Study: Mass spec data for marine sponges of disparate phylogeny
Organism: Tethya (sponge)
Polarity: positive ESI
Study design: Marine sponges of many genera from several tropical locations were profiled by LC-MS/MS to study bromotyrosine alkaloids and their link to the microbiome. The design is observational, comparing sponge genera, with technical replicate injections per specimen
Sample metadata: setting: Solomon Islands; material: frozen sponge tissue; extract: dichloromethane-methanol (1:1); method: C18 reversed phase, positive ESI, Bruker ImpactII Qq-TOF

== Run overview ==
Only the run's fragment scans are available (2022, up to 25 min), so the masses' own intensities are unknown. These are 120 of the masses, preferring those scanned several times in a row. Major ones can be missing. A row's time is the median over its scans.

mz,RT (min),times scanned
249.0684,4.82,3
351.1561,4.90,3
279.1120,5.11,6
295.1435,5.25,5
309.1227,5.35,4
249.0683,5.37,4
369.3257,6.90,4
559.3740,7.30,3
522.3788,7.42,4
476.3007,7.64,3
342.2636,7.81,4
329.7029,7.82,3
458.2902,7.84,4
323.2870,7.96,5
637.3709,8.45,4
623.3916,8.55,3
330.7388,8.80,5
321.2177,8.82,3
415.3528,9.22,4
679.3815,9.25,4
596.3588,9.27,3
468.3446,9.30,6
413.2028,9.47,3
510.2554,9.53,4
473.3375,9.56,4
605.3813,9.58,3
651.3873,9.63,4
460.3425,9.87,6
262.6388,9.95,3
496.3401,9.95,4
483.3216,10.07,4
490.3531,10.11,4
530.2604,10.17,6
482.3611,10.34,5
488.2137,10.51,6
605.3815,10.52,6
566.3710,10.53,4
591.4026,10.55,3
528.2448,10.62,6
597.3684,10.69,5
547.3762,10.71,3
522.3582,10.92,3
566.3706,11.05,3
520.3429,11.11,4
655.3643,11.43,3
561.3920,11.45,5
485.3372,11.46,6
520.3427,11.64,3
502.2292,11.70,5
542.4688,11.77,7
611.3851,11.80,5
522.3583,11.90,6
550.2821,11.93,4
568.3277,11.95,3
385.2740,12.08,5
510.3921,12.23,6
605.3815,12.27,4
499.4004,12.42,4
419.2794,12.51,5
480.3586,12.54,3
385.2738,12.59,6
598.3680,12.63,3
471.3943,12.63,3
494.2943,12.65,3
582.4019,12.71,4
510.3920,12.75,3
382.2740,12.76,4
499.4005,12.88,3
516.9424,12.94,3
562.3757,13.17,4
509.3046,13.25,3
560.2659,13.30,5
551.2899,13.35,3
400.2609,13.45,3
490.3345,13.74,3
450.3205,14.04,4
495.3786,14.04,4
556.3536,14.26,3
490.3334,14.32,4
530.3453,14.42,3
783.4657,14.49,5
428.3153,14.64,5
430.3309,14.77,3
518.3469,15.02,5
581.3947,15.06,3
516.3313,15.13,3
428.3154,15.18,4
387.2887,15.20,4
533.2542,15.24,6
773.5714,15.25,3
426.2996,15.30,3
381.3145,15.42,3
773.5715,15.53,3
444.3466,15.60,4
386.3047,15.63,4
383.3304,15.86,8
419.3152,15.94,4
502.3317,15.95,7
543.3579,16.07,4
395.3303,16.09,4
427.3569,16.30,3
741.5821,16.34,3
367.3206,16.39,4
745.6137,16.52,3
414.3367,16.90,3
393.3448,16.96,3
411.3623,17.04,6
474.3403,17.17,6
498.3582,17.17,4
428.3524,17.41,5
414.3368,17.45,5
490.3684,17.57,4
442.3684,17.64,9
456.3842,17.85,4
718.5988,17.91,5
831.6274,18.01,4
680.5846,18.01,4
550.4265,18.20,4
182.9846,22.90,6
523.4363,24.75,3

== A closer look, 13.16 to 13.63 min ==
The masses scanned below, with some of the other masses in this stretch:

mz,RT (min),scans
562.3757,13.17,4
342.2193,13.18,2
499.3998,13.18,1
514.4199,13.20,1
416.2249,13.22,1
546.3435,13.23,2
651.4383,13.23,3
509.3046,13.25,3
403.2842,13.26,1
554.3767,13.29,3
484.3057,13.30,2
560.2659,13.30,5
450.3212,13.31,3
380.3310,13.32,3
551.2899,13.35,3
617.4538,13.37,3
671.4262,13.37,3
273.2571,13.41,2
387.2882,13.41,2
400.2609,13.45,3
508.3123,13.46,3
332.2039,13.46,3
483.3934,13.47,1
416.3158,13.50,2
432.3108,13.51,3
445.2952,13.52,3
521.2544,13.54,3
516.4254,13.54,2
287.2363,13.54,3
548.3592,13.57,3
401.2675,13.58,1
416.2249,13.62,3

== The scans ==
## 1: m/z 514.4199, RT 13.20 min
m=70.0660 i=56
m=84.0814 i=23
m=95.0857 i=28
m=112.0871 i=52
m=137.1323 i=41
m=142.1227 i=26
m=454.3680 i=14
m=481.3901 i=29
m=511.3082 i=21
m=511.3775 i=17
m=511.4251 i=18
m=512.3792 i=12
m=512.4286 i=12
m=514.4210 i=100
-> Small ions: 95.0857 C7H11+, 84.0814 C5H10N+, 70.0660 C4H8N+. Commonly read as 84.0814 (lysine or pipecolate immonium), 70.0660 (proline immonium), though other structures fit. No formula scored well. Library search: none.

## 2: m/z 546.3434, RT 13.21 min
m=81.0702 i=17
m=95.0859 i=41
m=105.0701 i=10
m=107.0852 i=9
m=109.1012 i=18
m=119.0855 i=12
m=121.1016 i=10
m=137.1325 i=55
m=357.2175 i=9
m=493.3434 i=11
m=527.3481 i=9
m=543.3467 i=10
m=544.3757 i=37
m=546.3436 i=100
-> Best ion formula, uncertain: C31H48NO7+. A better scan would help confirm this.
Structure candidates for C31H47NO7 [M+H]+, most likely first: COC1CC2C3(C)CCC4C(C)(C)CCCC4(C)C3CC(OC(C)=O)C2(C)C2=C1C(=O)N(CC(=O)O)C2OC, p=25%; other, p=75%
Peaks: 81.0702: C6H9+; 95.0859: C7H11+; 105.0701: C8H9+; 107.0852: C8H11+; 109.1012: C8H13+; 119.0855: C9H11+; 546.3436: C31H48NO7+ precursor

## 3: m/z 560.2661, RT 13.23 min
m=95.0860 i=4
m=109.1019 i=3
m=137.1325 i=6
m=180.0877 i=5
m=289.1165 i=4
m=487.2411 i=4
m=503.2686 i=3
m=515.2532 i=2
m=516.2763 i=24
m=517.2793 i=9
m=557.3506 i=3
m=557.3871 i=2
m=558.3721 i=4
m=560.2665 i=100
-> Mass differences fit CO2 to 516.2763. Small ions: 109.1019 C8H13+, 95.0860 C7H11+. No formula scored well. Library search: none.

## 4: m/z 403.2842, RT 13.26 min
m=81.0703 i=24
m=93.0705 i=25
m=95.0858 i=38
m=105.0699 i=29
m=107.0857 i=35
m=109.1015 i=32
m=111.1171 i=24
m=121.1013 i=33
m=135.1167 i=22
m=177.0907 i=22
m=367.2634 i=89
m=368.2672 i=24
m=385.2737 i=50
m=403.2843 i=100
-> Ion formula C25H39O4+; adduct and structure open.
Peaks: 81.0703: C6H9+; 93.0705: C7H9+; 95.0858: C7H11+; 105.0699: C8H9+; 107.0857: C8H11+; 109.1015: C8H13+; 111.1171: C8H15+; 177.0907: C11H13O2+; 367.2634: C25H35O2+ (2 H2O lost); 385.2737: C25H37O3+ (H2O lost); 403.2843: C25H39O4+ precursor

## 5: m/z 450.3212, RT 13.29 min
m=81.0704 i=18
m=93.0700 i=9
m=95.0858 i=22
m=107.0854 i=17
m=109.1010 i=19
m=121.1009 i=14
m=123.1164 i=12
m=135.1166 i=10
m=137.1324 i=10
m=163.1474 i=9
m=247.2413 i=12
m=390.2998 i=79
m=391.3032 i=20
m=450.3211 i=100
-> Ion formula C26H44NO5+; adduct and structure open.
Peaks: 81.0704: C6H9+; 93.0700: C7H9+; 95.0858: C7H11+; 107.0854: C8H11+; 109.1010: C8H13+; 163.1474: C12H19+; 247.2413: C18H31+; 390.2998: C24H40NO3+ (C2H4O2 lost); 450.3211: C26H44NO5+ precursor

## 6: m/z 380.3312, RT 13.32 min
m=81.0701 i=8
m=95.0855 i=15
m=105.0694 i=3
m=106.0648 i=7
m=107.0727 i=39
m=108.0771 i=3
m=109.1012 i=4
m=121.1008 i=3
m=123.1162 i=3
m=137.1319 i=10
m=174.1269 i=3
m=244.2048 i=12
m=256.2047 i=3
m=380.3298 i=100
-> Ion C27H42N+, likely [M+H]+ of C27H41N; structure open.
Peaks: 81.0701: C6H9+; 95.0855: C7H11+; 105.0694: C8H9+; 106.0648: C7H8N+; 109.1012: C8H13+; 174.1269: C12H16N+; 244.2048: C17H26N+; 256.2047: C18H26N+; 380.3298: C27H42N+ precursor

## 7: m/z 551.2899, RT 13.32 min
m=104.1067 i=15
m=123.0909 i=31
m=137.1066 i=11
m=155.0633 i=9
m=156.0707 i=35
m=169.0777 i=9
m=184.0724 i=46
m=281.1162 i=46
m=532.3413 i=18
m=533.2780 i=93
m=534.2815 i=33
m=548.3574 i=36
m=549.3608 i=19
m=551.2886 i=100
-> Mass differences fit H2O to 533.2780. Small ions: 104.1067 C5H14NO+. Commonly read as 104.1067 (choline), though other structures fit. No formula scored well. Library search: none.

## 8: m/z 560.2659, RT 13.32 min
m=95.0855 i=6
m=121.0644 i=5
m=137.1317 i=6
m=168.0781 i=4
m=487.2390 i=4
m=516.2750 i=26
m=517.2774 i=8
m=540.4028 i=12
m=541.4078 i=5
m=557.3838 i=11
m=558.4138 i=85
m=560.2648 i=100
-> Mass differences fit CO2 to 516.2750. Small ions: 95.0855 C7H11+. No formula scored well. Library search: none.

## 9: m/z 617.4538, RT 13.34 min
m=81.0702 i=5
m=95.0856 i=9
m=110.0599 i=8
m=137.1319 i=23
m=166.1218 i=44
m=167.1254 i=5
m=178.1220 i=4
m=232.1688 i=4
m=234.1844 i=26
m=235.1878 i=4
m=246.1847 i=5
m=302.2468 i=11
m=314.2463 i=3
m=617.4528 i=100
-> Small ions: 95.0856 C7H11+, 81.0702 C6H9+. Tentative formulas, best first: C36H61N2O6+ 0.15. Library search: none.

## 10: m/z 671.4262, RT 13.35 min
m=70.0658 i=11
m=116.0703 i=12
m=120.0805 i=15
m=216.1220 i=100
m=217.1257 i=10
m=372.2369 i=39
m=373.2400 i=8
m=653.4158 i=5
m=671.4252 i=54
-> Small ions: 120.0805 C8H10N+, 116.0703 C5H10NO2+, 70.0658 C4H8N+. Tentative formulas, best first: C38H59N2O8+ 0.34. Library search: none.

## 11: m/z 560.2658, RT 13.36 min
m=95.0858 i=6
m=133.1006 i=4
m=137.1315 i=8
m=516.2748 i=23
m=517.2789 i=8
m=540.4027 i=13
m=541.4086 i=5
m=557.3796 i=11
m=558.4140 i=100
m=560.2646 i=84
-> Mass differences fit CO2 to 516.2748. Small ions: 95.0858 C7H11+. No formula scored well. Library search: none.

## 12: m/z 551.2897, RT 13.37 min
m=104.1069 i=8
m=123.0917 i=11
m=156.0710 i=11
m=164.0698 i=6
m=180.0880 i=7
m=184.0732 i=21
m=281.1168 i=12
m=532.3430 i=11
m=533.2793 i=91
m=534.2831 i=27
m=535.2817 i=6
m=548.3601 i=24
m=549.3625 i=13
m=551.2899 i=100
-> Mass differences fit H2O to 533.2793. Tentative formulas, best first: C35H39N2O4+ 0.58; C27H43N4O6S+ 0.11. The first would be C35H38N2O4 as [M+H]+. Under C35H39N2O4+: assigned ions: 533.2793 C35H37N2O3+, 281.1168 C18H17O3+, 164.0698 C9H10NO2+, 123.0917 C7H11N2+, 104.1069 C5H14NO+. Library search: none.

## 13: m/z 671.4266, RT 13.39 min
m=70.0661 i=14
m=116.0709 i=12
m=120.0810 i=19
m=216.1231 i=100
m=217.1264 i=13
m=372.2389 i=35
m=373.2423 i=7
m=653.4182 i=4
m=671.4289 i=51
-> Small ions: 120.0810 C8H10N+, 116.0709 C5H10NO2+, 70.0661 C4H8N+. Commonly read as 120.0810 (phenylalanine immonium), though other structures fit. No formula scored well. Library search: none.

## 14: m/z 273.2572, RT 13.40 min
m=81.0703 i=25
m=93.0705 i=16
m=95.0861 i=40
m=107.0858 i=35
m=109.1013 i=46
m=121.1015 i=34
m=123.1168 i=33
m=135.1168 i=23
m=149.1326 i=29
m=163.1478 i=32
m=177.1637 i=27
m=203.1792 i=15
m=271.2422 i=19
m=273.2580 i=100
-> Ion formula C20H33+; adduct and structure open.
Peaks: 81.0703: C6H9+; 93.0705: C7H9+; 95.0861: C7H11+; 107.0858: C8H11+; 109.1013: C8H13+; 149.1326: C11H17+; 163.1478: C12H19+; 177.1637: C13H21+ (C7H12 lost); 203.1792: C15H23+ (C5H10 lost); 273.2580: C20H33+ precursor

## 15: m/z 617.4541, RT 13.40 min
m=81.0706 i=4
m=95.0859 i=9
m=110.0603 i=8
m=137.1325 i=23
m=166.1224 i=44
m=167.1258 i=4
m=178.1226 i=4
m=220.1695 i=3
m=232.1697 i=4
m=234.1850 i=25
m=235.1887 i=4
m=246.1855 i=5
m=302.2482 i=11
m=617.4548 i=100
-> Small ions: 95.0859 C7H11+, 81.0706 C6H9+. Tentative formulas, best first: C36H61N2O6+ 0.12. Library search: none.

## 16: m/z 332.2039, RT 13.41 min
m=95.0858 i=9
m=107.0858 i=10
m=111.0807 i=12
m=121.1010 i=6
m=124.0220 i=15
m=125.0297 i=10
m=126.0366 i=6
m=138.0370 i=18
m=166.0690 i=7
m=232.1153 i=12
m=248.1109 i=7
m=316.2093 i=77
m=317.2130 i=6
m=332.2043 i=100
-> Best ion formula, uncertain: C20H30NOS+.
Peaks: 95.0858: C7H11+; 107.0858: C8H11+; 111.0807: C7H11O+; 124.0220: C6H6NS+; 126.0366: C6H8NS+; 138.0370: C7H8NS+; 166.0690: C9H12NS+; 232.1153: C14H18NS+; 248.1109: C14H18NOS+ (C6H12 lost); 332.2043: C20H30NOS+ precursor

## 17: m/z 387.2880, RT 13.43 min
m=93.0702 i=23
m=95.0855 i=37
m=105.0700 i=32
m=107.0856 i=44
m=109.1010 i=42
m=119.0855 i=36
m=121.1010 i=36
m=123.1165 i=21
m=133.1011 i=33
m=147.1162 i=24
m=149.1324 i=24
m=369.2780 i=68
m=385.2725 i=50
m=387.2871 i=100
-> Ion formula C25H39O3+; adduct and structure open.
Peaks: 93.0702: C7H9+; 95.0855: C7H11+; 105.0700: C8H9+; 107.0856: C8H11+; 109.1010: C8H13+; 119.0855: C9H11+; 147.1162: C11H15+; 149.1324: C11H17+; 369.2780: C25H37O2+ (H2O lost); 387.2871: C25H39O3+ precursor

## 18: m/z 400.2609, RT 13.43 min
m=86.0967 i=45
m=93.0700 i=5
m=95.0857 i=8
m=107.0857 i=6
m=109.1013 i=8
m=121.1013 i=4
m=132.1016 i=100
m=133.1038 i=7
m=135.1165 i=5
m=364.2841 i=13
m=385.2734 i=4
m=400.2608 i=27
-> Tentative formulas, best first: C21H39NO4P+ 0.64; C23H34N3O3+ 0.24; C22H39ClNO3+ 0.11. The first would be C21H38NO4P as [M+H]+. Under C21H39NO4P+: fragments: 109.1013 C8H13+, 107.0857 C8H11+, 95.0857 C7H11+, 93.0700 C7H9+, 86.0967 C5H12N+. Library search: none.

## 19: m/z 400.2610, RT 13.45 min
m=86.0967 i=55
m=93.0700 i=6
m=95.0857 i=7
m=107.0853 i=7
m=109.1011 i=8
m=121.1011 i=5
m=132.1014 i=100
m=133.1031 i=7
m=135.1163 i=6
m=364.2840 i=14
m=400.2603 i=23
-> Tentative formulas, best first: C21H39NO4P+ 0.86; C23H34N3O3+ 0.10. The first would be C21H38NO4P as [M+H]+. Under C21H39NO4P+: assigned ions: 109.1011 C8H13+, 107.0853 C8H11+, 95.0857 C7H11+, 93.0700 C7H9+, 86.0967 C5H12N+. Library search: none.

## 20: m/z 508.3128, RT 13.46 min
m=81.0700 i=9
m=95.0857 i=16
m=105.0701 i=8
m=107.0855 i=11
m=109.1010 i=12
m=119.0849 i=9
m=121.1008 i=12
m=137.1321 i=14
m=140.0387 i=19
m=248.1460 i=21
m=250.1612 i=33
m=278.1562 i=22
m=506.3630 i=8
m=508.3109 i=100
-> Small ions: 109.1010 C8H13+, 107.0855 C8H11+, 105.0701 C8H9+, 95.0857 C7H11+, 81.0700 C6H9+. Tentative formulas, best first: C28H46NO5S+ 0.10. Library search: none.

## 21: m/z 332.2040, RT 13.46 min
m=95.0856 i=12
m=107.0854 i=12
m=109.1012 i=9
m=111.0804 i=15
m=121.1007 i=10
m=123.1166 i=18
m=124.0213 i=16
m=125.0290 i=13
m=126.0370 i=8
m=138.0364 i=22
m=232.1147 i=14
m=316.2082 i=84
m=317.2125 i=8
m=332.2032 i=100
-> Best ion formula, uncertain: C20H30NOS+.
Peaks: 95.0856: C7H11+; 107.0854: C8H11+; 109.1012: C8H13+; 111.0804: C7H11O+; 124.0213: C6H6NS+; 126.0370: C6H8NS+; 138.0364: C7H8NS+; 232.1147: C14H18NS+; 332.2032: C20H30NOS+ precursor

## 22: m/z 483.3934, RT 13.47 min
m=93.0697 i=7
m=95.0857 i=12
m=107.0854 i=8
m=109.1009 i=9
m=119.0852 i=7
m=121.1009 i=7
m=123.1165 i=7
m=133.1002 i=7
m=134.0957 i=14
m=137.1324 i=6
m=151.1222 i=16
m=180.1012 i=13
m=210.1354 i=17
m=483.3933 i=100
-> Small ions: 119.0852 C9H11+, 109.1009 C8H13+, 107.0854 C8H11+, 95.0857 C7H11+, 93.0697 C7H9+. Tentative formulas, best first: C31H51N2O2+ 0.31. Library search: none.

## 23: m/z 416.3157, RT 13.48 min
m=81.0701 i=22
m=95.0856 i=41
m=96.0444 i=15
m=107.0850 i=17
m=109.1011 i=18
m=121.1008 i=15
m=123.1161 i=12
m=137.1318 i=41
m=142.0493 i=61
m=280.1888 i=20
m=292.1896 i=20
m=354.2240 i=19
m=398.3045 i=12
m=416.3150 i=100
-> Ion formula C26H42NO3+; adduct and structure open.
Peaks: 81.0701: C6H9+; 95.0856: C7H11+; 96.0444: C5H6NO+; 107.0850: C8H11+; 109.1011: C8H13+; 142.0493: C6H8NO3+; 280.1888: C16H26NO3+; 292.1896: C17H26NO3+; 398.3045: C26H40NO2+ (H2O lost); 416.3150: C26H42NO3+ precursor

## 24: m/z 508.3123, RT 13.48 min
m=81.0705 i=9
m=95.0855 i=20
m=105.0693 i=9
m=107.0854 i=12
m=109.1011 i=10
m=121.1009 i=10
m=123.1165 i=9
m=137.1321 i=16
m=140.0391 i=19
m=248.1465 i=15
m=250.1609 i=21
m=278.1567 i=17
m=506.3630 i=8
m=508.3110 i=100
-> Small ions: 109.1011 C8H13+, 107.0854 C8H11+, 95.0855 C7H11+, 81.0705 C6H9+. No formula scored well. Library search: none.

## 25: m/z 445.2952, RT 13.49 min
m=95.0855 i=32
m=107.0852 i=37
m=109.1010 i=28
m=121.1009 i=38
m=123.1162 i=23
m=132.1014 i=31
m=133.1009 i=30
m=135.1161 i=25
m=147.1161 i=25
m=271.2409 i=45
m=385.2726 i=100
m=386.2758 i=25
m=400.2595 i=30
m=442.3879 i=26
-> Mass differences fit C2H4O2 to 385.2726. Small ions: 109.1010 C8H13+, 107.0852 C8H11+, 95.0855 C7H11+. No formula scored well. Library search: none.

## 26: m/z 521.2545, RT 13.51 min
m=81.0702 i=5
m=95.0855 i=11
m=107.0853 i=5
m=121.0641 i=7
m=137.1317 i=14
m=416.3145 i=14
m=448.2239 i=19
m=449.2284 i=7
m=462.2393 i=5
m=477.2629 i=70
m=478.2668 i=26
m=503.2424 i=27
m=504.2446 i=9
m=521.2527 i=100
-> Best ion formula, uncertain: C32H33N4O3+. A better scan would help confirm this.
Peaks: 81.0702: C6H9+; 95.0855: C7H11+; 107.0853: C8H11+; 121.0641: C8H9O+; 448.2239: C31H30NO2+ (CH3N3O lost); 477.2629: C31H33N4O+ (CO2 lost); 503.2424: C32H31N4O2+ (H2O lost); 521.2527: C32H33N4O3+ precursor

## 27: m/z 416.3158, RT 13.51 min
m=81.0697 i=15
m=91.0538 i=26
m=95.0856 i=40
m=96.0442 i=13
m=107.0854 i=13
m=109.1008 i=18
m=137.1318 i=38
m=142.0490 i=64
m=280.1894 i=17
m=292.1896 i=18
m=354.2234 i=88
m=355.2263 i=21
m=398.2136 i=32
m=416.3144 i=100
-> Ion formula C26H42NO3+; adduct and structure open.
Peaks: 81.0697: C6H9+; 91.0538: C7H7+; 95.0856: C7H11+; 96.0442: C5H6NO+; 107.0854: C8H11+; 109.1008: C8H13+; 142.0490: C6H8NO3+; 280.1894: C16H26NO3+; 292.1896: C17H26NO3+; 416.3144: C26H42NO3+ precursor

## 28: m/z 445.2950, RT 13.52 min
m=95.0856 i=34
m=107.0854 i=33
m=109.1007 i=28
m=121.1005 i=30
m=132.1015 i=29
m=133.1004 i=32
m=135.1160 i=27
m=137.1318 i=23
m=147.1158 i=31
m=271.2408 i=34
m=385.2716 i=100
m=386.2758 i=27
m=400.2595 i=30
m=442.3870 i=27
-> Mass differences fit C2H4O2 to 385.2716. Small ions: 109.1007 C8H13+, 107.0854 C8H11+, 95.0856 C7H11+. No formula scored well. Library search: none.

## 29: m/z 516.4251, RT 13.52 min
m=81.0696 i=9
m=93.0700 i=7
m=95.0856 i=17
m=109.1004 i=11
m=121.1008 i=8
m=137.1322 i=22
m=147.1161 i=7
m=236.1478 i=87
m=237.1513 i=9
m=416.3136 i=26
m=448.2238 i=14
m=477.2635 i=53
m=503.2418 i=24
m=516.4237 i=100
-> Lipid: LDGTS 19:0 (C29H57NO6, [M+H]+).
Peaks: 81.0696: C6H9+; 93.0700: C7H9+; 95.0856: C7H11+; 109.1004: C8H13+; 147.1161: C11H15+; 236.1478: C10H22NO5+; 516.4237: C29H58NO6+ precursor

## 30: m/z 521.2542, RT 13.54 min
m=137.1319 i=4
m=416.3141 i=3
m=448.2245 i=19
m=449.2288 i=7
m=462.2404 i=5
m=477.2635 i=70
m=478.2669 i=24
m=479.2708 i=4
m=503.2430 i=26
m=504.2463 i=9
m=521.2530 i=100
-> Best ion formula, uncertain: C32H33N4O3+. A better scan would help confirm this.
Peaks: 448.2245: C31H30NO2+ (CH3N3O lost); 477.2635: C31H33N4O+ (CO2 lost); 503.2430: C32H31N4O2+ (H2O lost); 521.2530: C32H33N4O3+ precursor

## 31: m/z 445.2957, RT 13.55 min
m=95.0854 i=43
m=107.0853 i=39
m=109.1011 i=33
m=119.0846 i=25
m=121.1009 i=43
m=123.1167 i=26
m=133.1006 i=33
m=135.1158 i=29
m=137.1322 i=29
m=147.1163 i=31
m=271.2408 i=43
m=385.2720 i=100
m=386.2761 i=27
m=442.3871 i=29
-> Small ions: 147.1163 C11H15+, 109.1011 C8H13+, 107.0853 C8H11+, 95.0854 C7H11+. No formula scored well. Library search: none.

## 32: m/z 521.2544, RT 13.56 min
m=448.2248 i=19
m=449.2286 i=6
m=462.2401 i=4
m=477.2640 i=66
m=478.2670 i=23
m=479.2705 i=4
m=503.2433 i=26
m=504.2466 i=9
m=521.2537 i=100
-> Ion C32H33N4O3+, likely [M+H]+ of C32H32N4O3; structure open.
Peaks: 448.2248: C31H30NO2+ (CH3N3O lost); 477.2640: C31H33N4O+ (CO2 lost); 503.2433: C32H31N4O2+ (H2O lost); 521.2537: C32H33N4O3+ precursor

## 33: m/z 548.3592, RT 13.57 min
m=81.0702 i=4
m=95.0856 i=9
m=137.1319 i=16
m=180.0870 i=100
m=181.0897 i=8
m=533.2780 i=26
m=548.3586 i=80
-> Small ions: 95.0856 C7H11+. Tentative formulas, best first: C31H50NO7+ 0.22. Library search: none.

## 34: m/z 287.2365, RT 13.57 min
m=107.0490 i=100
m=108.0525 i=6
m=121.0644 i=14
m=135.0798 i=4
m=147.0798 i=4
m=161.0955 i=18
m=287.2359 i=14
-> Ion formula C20H31O+; adduct and structure open.
Structure candidates for C20H30O [M+H]+, most likely first: 14-Isopropylpodocarpa-8,11,13-trien-13-ol, CC(C)c1c(O)ccc2c1CCC1C(C)(C)CCCC21C, p=11%; Ferruginol, CC(C)c1cc2c(cc1O)C1(C)CCCC(C)(C)C1CC2, p=5%; other, p=84%
Peaks: 107.0490: C7H7O+; 121.0644: C8H9O+; 135.0798: C9H11O+; 147.0798: C10H11O+; 161.0955: C11H13O+; 287.2359: C20H31O+ precursor

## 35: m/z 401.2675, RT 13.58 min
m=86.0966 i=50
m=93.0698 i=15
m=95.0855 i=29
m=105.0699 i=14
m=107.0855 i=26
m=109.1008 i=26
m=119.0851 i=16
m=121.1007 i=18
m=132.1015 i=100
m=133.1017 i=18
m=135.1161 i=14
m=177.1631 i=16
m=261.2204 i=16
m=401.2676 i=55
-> Small ions: 119.0851 C9H11+, 109.1008 C8H13+, 107.0855 C8H11+, 105.0699 C8H9+, 95.0855 C7H11+, 93.0698 C7H9+, 86.0966 C5H12N+. Commonly read as 86.0966 (leucine or isoleucine immonium), though other structures fit. No formula scored well. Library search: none.

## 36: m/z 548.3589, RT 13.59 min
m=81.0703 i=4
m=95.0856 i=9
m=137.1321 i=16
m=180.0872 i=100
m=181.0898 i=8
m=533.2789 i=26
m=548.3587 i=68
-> Small ions: 95.0856 C7H11+. Tentative formulas, best first: C31H50NO7+ 0.35. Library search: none.

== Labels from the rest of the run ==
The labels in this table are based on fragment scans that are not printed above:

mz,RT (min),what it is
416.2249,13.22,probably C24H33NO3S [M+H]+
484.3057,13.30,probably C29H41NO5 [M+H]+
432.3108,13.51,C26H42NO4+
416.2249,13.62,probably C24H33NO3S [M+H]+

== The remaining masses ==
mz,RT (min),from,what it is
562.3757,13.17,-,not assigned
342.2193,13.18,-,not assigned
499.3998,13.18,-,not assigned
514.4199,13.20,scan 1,not assigned
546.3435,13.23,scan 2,tentatively C31H48NO7+
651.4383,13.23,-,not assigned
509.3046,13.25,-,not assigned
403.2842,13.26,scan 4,C25H39O4+
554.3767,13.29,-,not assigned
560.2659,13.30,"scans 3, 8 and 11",not assigned
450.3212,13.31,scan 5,C26H44NO5+
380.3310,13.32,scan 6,probably C27H41N [M+H]+
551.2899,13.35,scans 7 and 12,not assigned
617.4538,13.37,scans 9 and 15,not assigned
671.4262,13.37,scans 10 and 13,not assigned
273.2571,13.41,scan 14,C20H33+
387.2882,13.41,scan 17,C25H39O3+
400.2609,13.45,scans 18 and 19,not assigned
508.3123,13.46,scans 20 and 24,not assigned
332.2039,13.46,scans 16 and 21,tentatively C20H30NOS+
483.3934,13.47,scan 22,not assigned
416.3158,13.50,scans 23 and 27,C26H42NO3+
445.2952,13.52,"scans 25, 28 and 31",not assigned
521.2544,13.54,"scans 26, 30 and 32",probably C32H32N4O3 [M+H]+
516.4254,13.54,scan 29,"LDGTS 19:0, C29H57NO6 [M+H]+"
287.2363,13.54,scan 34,C20H31O+
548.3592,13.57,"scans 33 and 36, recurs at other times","not assigned (perhaps background, or a peak's tail)"
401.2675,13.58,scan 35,not assigned